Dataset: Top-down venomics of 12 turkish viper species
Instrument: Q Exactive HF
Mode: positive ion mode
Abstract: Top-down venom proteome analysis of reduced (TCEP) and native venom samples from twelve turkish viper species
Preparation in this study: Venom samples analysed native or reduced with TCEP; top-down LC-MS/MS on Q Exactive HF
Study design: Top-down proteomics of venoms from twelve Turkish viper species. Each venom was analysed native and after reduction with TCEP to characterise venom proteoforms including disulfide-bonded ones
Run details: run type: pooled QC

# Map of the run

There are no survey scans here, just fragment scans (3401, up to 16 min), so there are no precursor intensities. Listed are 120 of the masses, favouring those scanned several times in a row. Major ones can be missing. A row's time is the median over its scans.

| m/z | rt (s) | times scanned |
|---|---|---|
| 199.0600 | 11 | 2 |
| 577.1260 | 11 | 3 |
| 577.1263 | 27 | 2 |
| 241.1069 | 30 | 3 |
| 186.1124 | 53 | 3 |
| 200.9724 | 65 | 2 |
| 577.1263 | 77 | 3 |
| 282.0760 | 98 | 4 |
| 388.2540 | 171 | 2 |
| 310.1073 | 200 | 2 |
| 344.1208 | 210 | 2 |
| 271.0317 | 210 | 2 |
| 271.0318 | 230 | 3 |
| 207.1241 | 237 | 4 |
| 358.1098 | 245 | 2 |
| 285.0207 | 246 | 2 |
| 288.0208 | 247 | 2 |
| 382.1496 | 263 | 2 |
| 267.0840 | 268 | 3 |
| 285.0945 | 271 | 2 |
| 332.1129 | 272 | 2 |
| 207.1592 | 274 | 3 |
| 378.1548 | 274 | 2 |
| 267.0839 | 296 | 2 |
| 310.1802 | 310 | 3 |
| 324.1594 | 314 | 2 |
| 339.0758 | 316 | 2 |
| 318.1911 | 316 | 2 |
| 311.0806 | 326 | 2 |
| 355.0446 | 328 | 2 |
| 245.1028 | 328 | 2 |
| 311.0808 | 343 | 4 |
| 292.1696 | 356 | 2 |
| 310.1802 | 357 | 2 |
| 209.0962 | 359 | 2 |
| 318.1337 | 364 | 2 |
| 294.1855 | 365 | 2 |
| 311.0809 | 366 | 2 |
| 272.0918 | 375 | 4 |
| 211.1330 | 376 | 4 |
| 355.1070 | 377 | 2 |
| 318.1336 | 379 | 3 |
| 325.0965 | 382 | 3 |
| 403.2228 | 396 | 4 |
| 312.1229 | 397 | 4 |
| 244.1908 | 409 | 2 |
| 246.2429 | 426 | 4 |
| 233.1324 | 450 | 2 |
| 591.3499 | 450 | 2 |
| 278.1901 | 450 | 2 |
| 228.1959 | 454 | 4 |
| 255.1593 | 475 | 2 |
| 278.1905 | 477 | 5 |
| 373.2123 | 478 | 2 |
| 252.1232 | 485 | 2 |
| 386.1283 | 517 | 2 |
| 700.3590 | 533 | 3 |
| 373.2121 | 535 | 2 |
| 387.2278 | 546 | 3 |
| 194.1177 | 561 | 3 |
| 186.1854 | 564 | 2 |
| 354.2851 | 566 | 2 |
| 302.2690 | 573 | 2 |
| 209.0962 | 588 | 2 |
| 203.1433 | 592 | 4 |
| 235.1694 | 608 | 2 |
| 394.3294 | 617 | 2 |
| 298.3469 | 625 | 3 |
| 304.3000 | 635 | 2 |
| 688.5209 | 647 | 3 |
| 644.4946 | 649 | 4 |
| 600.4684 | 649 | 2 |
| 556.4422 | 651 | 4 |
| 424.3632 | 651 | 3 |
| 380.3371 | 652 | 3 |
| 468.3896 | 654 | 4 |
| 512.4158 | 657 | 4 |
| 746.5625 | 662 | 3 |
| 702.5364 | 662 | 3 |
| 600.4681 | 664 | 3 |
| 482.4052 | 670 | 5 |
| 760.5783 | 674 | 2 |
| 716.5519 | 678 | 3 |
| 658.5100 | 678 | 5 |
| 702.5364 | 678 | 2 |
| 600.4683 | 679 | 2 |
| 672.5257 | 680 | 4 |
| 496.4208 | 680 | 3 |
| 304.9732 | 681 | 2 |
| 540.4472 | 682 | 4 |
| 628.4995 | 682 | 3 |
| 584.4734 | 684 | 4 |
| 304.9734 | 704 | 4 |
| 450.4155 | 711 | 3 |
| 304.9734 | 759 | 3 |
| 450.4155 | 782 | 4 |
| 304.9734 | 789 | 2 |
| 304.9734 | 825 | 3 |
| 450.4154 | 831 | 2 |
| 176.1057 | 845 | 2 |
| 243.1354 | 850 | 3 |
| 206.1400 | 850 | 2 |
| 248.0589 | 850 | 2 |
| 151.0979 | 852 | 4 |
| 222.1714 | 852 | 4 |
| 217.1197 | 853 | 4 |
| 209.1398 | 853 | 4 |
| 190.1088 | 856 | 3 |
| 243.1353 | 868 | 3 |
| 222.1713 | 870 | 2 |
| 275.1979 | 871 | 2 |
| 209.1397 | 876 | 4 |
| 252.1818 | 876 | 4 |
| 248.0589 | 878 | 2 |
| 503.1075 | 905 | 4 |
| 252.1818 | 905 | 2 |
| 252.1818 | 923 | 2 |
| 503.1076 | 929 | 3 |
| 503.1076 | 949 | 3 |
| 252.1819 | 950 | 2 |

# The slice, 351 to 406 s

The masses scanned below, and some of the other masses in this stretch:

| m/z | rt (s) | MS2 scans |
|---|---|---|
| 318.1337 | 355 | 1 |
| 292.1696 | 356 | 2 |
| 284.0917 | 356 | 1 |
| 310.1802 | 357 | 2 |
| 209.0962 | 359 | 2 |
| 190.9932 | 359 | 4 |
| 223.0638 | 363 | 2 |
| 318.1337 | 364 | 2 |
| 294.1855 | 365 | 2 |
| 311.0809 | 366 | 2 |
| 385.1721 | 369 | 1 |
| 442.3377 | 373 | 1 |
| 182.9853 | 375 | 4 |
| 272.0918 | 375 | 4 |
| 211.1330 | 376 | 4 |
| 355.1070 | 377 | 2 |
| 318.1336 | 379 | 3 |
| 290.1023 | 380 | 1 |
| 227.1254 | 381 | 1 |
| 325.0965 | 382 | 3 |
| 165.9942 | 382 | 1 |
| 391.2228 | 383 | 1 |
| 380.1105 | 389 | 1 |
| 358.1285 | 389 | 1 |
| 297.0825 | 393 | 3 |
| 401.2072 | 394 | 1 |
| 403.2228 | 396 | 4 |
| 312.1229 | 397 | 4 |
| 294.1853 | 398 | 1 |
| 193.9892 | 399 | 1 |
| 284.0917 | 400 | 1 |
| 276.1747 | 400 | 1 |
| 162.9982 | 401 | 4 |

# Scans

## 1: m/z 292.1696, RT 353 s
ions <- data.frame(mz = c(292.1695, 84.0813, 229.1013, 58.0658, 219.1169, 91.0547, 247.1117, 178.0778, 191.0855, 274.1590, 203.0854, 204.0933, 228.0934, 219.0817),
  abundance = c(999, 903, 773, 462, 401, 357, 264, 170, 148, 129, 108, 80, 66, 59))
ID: C20H22NO+; most likely C20H21NO as [M+H]+. No structure assigned.
Structure candidates for C20H21NO [M+H]+, most likely first: CN(C)CCC=C1c2ccccc2C2OC2c2ccccc21 24%; CN(C)CCC=C1c2ccccc2CC(=O)c2ccccc21 (in silico) 14%; other 62%
Peak formulas, by exact mass: 292.1695 = C20H22NO+ precursor; 274.1590 = C20H20N+; 247.1117 = C18H15O+; 229.1013 = C18H13+; 219.1169 = C17H15+; 219.0817 = C16H11O+; 203.0854 = C16H11+; 191.0855 = C15H11+; 178.0778 = C14H10+•; 91.0547 = C7H7+; 84.0813 = C5H10N+; 58.0658 = C3H8N+

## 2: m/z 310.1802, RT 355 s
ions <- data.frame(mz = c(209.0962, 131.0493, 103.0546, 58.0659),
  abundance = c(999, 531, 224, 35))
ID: Ion formula C20H24NO2+; adduct and structure open.
Peak formulas, by exact mass: 209.0962 = C15H13O+; 131.0493 = C9H7O+; 103.0546 = C8H7+

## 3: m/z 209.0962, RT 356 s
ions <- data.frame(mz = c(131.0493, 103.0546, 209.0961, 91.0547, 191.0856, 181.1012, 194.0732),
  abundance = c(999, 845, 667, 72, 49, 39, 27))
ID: Ion formula C15H13O+; adduct and structure open.
Peak formulas, by exact mass: 209.0961 = C15H13O+ precursor; 191.0856 = C15H11+; 131.0493 = C9H7O+; 103.0546 = C8H7+; 91.0547 = C7H7+

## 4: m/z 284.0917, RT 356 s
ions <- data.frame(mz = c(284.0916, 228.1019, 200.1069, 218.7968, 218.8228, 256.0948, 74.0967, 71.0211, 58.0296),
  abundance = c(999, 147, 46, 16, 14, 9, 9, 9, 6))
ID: Ion formula probably C16H14NO4+.
Peak formulas, by exact mass: 284.0916 = C16H14NO4+ precursor; 228.1019 = C14H14NO2+; 200.1069 = C13H14NO+

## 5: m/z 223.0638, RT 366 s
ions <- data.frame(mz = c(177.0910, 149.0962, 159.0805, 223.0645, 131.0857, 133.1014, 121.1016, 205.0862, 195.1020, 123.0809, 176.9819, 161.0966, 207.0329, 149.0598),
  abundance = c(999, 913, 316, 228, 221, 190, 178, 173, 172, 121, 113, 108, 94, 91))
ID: Low-mass fragments fit 131.0857 C10H11+. No formula scored well. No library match.

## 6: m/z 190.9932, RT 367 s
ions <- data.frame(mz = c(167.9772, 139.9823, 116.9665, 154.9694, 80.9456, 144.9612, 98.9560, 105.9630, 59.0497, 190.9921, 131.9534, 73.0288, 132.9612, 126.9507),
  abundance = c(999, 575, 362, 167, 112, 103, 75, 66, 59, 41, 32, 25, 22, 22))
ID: Reads as inorganic or metal-containing ion.

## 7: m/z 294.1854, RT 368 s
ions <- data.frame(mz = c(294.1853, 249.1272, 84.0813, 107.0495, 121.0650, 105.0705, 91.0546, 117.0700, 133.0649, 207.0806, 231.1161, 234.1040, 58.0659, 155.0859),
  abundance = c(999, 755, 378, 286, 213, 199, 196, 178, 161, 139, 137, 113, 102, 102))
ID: C20H24NO+; most likely C20H23NO as [M+H]+. No structure assigned. Class: Dibenzocycloheptenes.
Peak formulas, by exact mass: 294.1853 = C20H24NO+ precursor; 249.1272 = C18H17O+; 234.1040 = C17H14O+•; 207.0806 = C15H11O+; 155.0859 = C12H11+; 133.0649 = C9H9O+; 121.0650 = C8H9O+; 117.0700 = C9H9+; 107.0495 = C7H7O+; 105.0705 = C8H9+; 91.0546 = C7H7+; 84.0813 = C5H10N+; 58.0659 = C3H8N+

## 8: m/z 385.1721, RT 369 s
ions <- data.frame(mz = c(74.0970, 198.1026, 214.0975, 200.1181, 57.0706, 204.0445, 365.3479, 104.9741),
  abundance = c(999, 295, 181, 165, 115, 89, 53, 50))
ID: Low-mass fragments fit 74.0970 C4H12N+, 57.0706 C4H9+. No formula scored well. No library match.

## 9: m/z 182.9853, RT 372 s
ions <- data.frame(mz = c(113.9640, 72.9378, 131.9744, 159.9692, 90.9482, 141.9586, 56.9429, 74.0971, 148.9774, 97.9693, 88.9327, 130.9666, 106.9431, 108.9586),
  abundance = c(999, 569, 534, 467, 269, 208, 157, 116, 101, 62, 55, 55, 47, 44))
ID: Reads as inorganic or metal-containing ion.

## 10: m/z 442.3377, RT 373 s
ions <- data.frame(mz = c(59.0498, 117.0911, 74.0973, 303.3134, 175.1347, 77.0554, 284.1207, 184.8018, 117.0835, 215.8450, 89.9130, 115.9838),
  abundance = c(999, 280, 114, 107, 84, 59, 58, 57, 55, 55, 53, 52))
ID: [M+NH4]+ of C21H44O8, probably PPG (7), CC(O)COC(C)COC(C)COC(C)COC(C)COC(C)COC(C)CO.
Structure candidates for C21H44O8 [M+NH4]+, most likely first: PPG (7), CC(O)COC(C)COC(C)COC(C)COC(C)COC(C)COC(C)CO 81%; other 19%
Peak formulas, by exact mass: 117.0911 = C6H13O2+; 59.0498 = C3H7O+

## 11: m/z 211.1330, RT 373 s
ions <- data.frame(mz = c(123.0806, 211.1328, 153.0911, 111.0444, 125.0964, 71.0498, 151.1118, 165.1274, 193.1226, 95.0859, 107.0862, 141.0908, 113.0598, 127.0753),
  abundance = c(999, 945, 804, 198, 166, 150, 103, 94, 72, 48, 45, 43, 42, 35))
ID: Ion formula C12H19O3+; adduct and structure open.
Peak formulas, by exact mass: 211.1328 = C12H19O3+ precursor; 193.1226 = C12H17O2+; 165.1274 = C11H17O+; 153.0911 = C9H13O2+; 151.1118 = C10H15O+; 141.0908 = C8H13O2+; 125.0964 = C8H13O+; 123.0806 = C8H11O+; 113.0598 = C6H9O2+; 111.0444 = C6H7O2+; 107.0862 = C8H11+; 95.0859 = C7H11+; 71.0498 = C4H7O+

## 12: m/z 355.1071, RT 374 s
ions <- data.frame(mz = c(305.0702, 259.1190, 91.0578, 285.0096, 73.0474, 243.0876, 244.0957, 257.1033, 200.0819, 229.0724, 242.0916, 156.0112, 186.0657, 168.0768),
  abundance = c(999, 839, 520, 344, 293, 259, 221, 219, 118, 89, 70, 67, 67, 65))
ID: C14H19N4O5S+; most likely C14H18N4O5S as [M+H]+. No structure assigned.
Peak formulas, by exact mass: 305.0702 = C13H13N4O3S+; 259.1190 = C13H15N4O2+; 257.1033 = C13H13N4O2+; 244.0957 = C12H12N4O2+•; 243.0876 = C12H11N4O2+; 229.0724 = C11H9N4O2+; 200.0819 = C11H10N3O+; 186.0657 = C10H8N3O+; 168.0768 = C7H10N3O2+; 156.0112 = C6H6NO2S+; 91.0578 = C4H11S+

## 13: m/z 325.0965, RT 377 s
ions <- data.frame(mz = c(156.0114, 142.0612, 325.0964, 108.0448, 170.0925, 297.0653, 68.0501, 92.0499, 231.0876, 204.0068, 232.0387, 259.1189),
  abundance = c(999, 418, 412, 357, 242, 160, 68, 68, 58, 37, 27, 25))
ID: Level 3: related to the [M+H]+ ion of sulfacytine, CCn1ccc(NS(=O)(=O)c2ccc(N)cc2)nc1=O, with +CH2O (+30.0106 Da). Ion C13H17N4O4S+, neutral C13H16N4O4S. The link is tentative.
Peak formulas, by exact mass: 325.0964 = C13H17N4O4S+ precursor; 170.0925 = C7H12N3O2+; 156.0114 = C6H6NO2S+; 142.0612 = C5H8N3O2+; 108.0448 = C6H6NO+; 92.0499 = C6H6N+; 68.0501 = C4H6N+

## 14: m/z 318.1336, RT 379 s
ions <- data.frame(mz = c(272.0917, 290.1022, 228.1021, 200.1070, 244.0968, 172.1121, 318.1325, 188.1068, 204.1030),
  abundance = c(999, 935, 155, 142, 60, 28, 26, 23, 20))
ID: C17H20NO5+; most likely C17H19NO5 as [M+H]+. No structure assigned.
Peak formulas, by exact mass: 318.1325 = C17H20NO5+ precursor; 290.1022 = C15H16NO5+; 272.0917 = C15H14NO4+; 244.0968 = C14H14NO3+; 228.1021 = C14H14NO2+; 200.1070 = C13H14NO+

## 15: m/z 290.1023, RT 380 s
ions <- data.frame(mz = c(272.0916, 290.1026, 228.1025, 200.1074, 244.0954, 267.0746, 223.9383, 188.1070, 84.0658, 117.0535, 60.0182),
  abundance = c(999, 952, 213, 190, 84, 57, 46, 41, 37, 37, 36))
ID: Ion formula C15H16NO5+; adduct and structure open.
Peak formulas, by exact mass: 290.1026 = C15H16NO5+ precursor; 272.0916 = C15H14NO4+; 228.1025 = C14H14NO2+; 200.1074 = C13H14NO+; 188.1070 = C12H14NO+

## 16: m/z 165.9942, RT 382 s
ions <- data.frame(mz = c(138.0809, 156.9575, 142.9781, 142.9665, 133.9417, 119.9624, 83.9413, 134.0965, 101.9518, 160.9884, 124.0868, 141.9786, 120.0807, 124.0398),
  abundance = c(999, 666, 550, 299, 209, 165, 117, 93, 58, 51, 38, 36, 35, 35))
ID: Reads as inorganic or metal-containing ion.

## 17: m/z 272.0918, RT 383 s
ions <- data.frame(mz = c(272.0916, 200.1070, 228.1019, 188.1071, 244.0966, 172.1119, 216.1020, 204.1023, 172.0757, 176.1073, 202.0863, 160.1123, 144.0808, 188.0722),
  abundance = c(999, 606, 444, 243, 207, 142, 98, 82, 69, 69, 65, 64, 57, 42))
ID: Ion formula C15H14NO4+; adduct and structure open.
Peak formulas, by exact mass: 272.0916 = C15H14NO4+ precursor; 244.0966 = C14H14NO3+; 228.1019 = C14H14NO2+; 216.1020 = C13H14NO2+; 202.0863 = C12H12NO2+; 200.1070 = C13H14NO+; 188.1071 = C12H14NO+; 172.1119 = C12H14N+; 172.0757 = C11H10NO+; 144.0808 = C10H10N+

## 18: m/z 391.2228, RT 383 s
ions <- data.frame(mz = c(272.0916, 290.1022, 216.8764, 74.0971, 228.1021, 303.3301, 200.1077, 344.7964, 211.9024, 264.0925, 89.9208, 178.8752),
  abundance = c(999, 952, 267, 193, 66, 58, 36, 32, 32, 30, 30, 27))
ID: Low-mass fragments fit 74.0971 C4H12N+. Tentative formulas, best first: C21H31N2O5+, score 0.16. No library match.

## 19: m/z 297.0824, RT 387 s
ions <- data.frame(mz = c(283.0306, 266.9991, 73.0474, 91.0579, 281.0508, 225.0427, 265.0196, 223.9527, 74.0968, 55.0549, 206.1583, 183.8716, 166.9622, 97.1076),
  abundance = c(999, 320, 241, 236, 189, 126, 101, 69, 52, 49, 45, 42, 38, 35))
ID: Reads as iron adduct ion (FeC10H25O4S+).

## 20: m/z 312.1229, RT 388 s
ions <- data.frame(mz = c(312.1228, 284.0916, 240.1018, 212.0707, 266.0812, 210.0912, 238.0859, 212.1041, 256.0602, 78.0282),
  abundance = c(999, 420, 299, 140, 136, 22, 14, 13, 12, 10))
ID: Ion formula C18H18NO4+; adduct and structure open.
Peak formulas, by exact mass: 312.1228 = C18H18NO4+ precursor; 284.0916 = C16H14NO4+; 266.0812 = C16H12NO3+; 240.1018 = C15H14NO2+; 212.0707 = C13H10NO2+; 210.0912 = C14H12NO+

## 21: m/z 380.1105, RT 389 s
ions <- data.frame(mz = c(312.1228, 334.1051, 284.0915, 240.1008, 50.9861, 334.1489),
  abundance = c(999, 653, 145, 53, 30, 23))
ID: Ion formula probably C19H19NNaO6+. This ion alone may not settle the call.
Peak formulas, by exact mass: 334.1051 = C18H17NNaO4+; 240.1008 = C13H15NNaO2+

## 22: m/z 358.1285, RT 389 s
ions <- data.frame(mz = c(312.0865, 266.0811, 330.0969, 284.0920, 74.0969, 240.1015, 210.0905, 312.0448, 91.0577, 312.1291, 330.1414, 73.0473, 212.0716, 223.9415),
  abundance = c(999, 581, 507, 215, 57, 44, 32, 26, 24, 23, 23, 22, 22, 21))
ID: C19H20NO6+; most likely C19H19NO6 as [M+H]+. No structure assigned.
Structure candidates for C19H19NO6 [M+H]+, most likely first: CCOC(=O)c1cn2c(cc1=O)-c1cc3c(cc1CC2)OCC(O)CO3 10%; other 90%
Peak formulas, by exact mass: 330.0969 = C17H16NO6+; 312.0865 = C17H14NO5+; 284.0920 = C16H14NO4+; 266.0811 = C16H12NO3+; 240.1015 = C15H14NO2+; 74.0969 = C4H12N+

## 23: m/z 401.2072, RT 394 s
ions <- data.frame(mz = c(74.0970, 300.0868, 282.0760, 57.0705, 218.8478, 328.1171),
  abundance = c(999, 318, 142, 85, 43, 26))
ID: Tentative formulas, best first: C22H29N2O5+, score 0.70. Top candidate: [M+H]+ of C22H28N2O5. Under C22H29N2O5+: peaks explained: 300.0868 C16H14NO5+, 74.0970 C4H12N+, 57.0705 C4H9+. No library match.

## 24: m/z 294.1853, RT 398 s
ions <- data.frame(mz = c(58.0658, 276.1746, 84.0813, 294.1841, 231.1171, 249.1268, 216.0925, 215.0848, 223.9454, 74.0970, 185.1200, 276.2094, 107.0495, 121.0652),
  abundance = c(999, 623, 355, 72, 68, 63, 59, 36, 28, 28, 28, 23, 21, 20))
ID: [M+H]+ of C20H23NO; best candidate, uncertain: E-10-Hydroxyamitriptyline, CN(C)CCC=C1c2ccccc2CC(O)c2ccccc21. Class: Dibenzocycloheptenes.
Structure candidates for C20H23NO [M+H]+, most likely first: E-10-Hydroxyamitriptyline, CN(C)CCC=C1c2ccccc2CC(O)c2ccccc21 69%; CN(C)CCCC1(O)c2ccccc2C=Cc2ccccc21 7%; other 24%
Peak formulas, by exact mass: 294.1841 = C20H24NO+ precursor; 276.1746 = C20H22N+; 249.1268 = C18H17O+; 231.1171 = C18H15+; 84.0813 = C5H10N+; 58.0658 = C3H8N+

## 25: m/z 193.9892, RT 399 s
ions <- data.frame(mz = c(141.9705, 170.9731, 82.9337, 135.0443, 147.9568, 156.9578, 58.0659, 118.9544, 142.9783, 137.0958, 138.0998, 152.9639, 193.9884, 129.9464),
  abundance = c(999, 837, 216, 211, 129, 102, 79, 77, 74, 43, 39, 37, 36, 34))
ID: Reads as inorganic or metal-containing ion.

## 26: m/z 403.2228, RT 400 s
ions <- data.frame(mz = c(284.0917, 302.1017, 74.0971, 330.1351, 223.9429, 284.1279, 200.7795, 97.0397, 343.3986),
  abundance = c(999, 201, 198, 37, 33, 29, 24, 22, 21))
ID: Ion formula probably C22H31N2O5+. Much of the strong signal is not assigned to this ion.

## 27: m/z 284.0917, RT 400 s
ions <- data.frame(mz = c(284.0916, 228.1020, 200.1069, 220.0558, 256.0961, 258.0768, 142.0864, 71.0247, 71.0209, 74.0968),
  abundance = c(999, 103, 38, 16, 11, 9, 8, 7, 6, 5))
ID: Ion formula probably C16H14NO4+.
Peak formulas, by exact mass: 284.0916 = C16H14NO4+ precursor; 258.0768 = C14H12NO4+; 228.1020 = C14H14NO2+; 200.1069 = C13H14NO+

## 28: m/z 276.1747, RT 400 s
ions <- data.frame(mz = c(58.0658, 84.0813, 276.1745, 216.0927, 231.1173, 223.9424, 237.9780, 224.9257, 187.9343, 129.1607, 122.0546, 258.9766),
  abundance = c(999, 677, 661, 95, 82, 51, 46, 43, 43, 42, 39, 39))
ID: Elutes with scan 24, and together they fit one molecule, C20H23NO, as [M+H]+ there and [M+H-H2O]+ here. From this scan alone: [M+H]+ of C20H21N; best candidate, uncertain: cyclobenzaprine, CN(C)CCC=C1c2ccccc2C=Cc2ccccc21. Class: Dibenzocycloheptenes.
Structure candidates, most likely first: cyclobenzaprine, CN(C)CCC=C1c2ccccc2C=Cc2ccccc21 as [M+H]+ 54%; E-10-Hydroxyamitriptyline, CN(C)CCC=C1c2ccccc2CC(O)c2ccccc21 as [M+H-H2O]+ 12%; other 34%
Peak formulas, by exact mass: 276.1745 = C20H22N+ precursor; 231.1173 = C18H15+; 84.0813 = C5H10N+; 58.0658 = C3H8N+

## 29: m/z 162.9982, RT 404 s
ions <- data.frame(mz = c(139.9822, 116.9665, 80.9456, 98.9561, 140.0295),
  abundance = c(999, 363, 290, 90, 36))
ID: Reads as inorganic or metal-containing ion.

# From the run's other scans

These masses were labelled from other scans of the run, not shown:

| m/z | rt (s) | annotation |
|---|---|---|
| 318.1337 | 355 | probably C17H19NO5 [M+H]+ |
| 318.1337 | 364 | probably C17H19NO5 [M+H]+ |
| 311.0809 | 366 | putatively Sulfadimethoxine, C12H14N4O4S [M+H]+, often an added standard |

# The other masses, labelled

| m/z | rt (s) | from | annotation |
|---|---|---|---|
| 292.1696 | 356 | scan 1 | probably C20H21NO [M+H]+ |
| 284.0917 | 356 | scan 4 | tentatively C16H14NO4+ |
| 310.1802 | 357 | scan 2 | C20H24NO2+ |
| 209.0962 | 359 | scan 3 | C15H13O+ |
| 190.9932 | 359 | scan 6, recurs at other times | probably an inorganic or metal-containing ion (perhaps background, or a peak's tail) |
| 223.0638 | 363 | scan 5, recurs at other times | unlabelled (perhaps background, or a peak's tail) |
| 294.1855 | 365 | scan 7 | probably C20H23NO [M+H]+ |
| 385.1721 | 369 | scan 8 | unlabelled |
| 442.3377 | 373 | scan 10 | likely PPG (7), C21H44O8 [M+NH4]+, usually a lab contaminant |
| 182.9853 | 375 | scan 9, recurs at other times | probably an inorganic or metal-containing ion (perhaps background, or a peak's tail) |
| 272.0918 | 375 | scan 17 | C15H14NO4+ |
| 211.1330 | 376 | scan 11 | C12H19O3+ |
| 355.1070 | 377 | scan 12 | probably C14H18N4O5S [M+H]+ |
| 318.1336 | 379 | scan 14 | probably C17H19NO5 [M+H]+ |
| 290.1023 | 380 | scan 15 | C15H16NO5+ |
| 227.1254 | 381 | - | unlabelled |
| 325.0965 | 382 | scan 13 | probably C13H16N4O4S [M+H]+ |
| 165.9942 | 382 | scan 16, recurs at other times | probably an inorganic or metal-containing ion (perhaps background, or a peak's tail) |
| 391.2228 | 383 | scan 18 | unlabelled |
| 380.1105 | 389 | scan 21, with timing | probably [M+Na]+ of the molecule that gives 358.1285 (C19H19NO6) |
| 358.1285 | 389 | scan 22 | probably C19H19NO6 [M+H]+ |
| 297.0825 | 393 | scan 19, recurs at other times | probably an iron adduct ion (perhaps background, or a peak's tail) |
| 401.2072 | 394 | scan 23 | unlabelled |
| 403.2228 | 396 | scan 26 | tentatively C22H31N2O5+ (the spectrum may be mixed) |
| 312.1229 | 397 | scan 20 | C18H18NO4+ |
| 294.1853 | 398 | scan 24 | tentatively E-10-Hydroxyamitriptyline, C20H23NO [M+H]+ |
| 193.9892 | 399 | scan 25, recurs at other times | probably an inorganic or metal-containing ion (perhaps background, or a peak's tail) |
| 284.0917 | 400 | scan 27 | tentatively C16H14NO4+ |
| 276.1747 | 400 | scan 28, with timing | tentatively cyclobenzaprine, C20H21N [M+H]+, though it may just be [M+H-H2O]+ of the molecule that gives 294.1853 (tentatively E-10-Hydroxyamitriptyline) |
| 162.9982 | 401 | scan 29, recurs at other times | probably an inorganic or metal-containing ion (perhaps background, or a peak's tail) |

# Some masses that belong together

- At 389 s, 2 masses probably come from one molecule, C19H19NO6: 358.1285 [M+H]+ and 380.1105 [M+Na]+.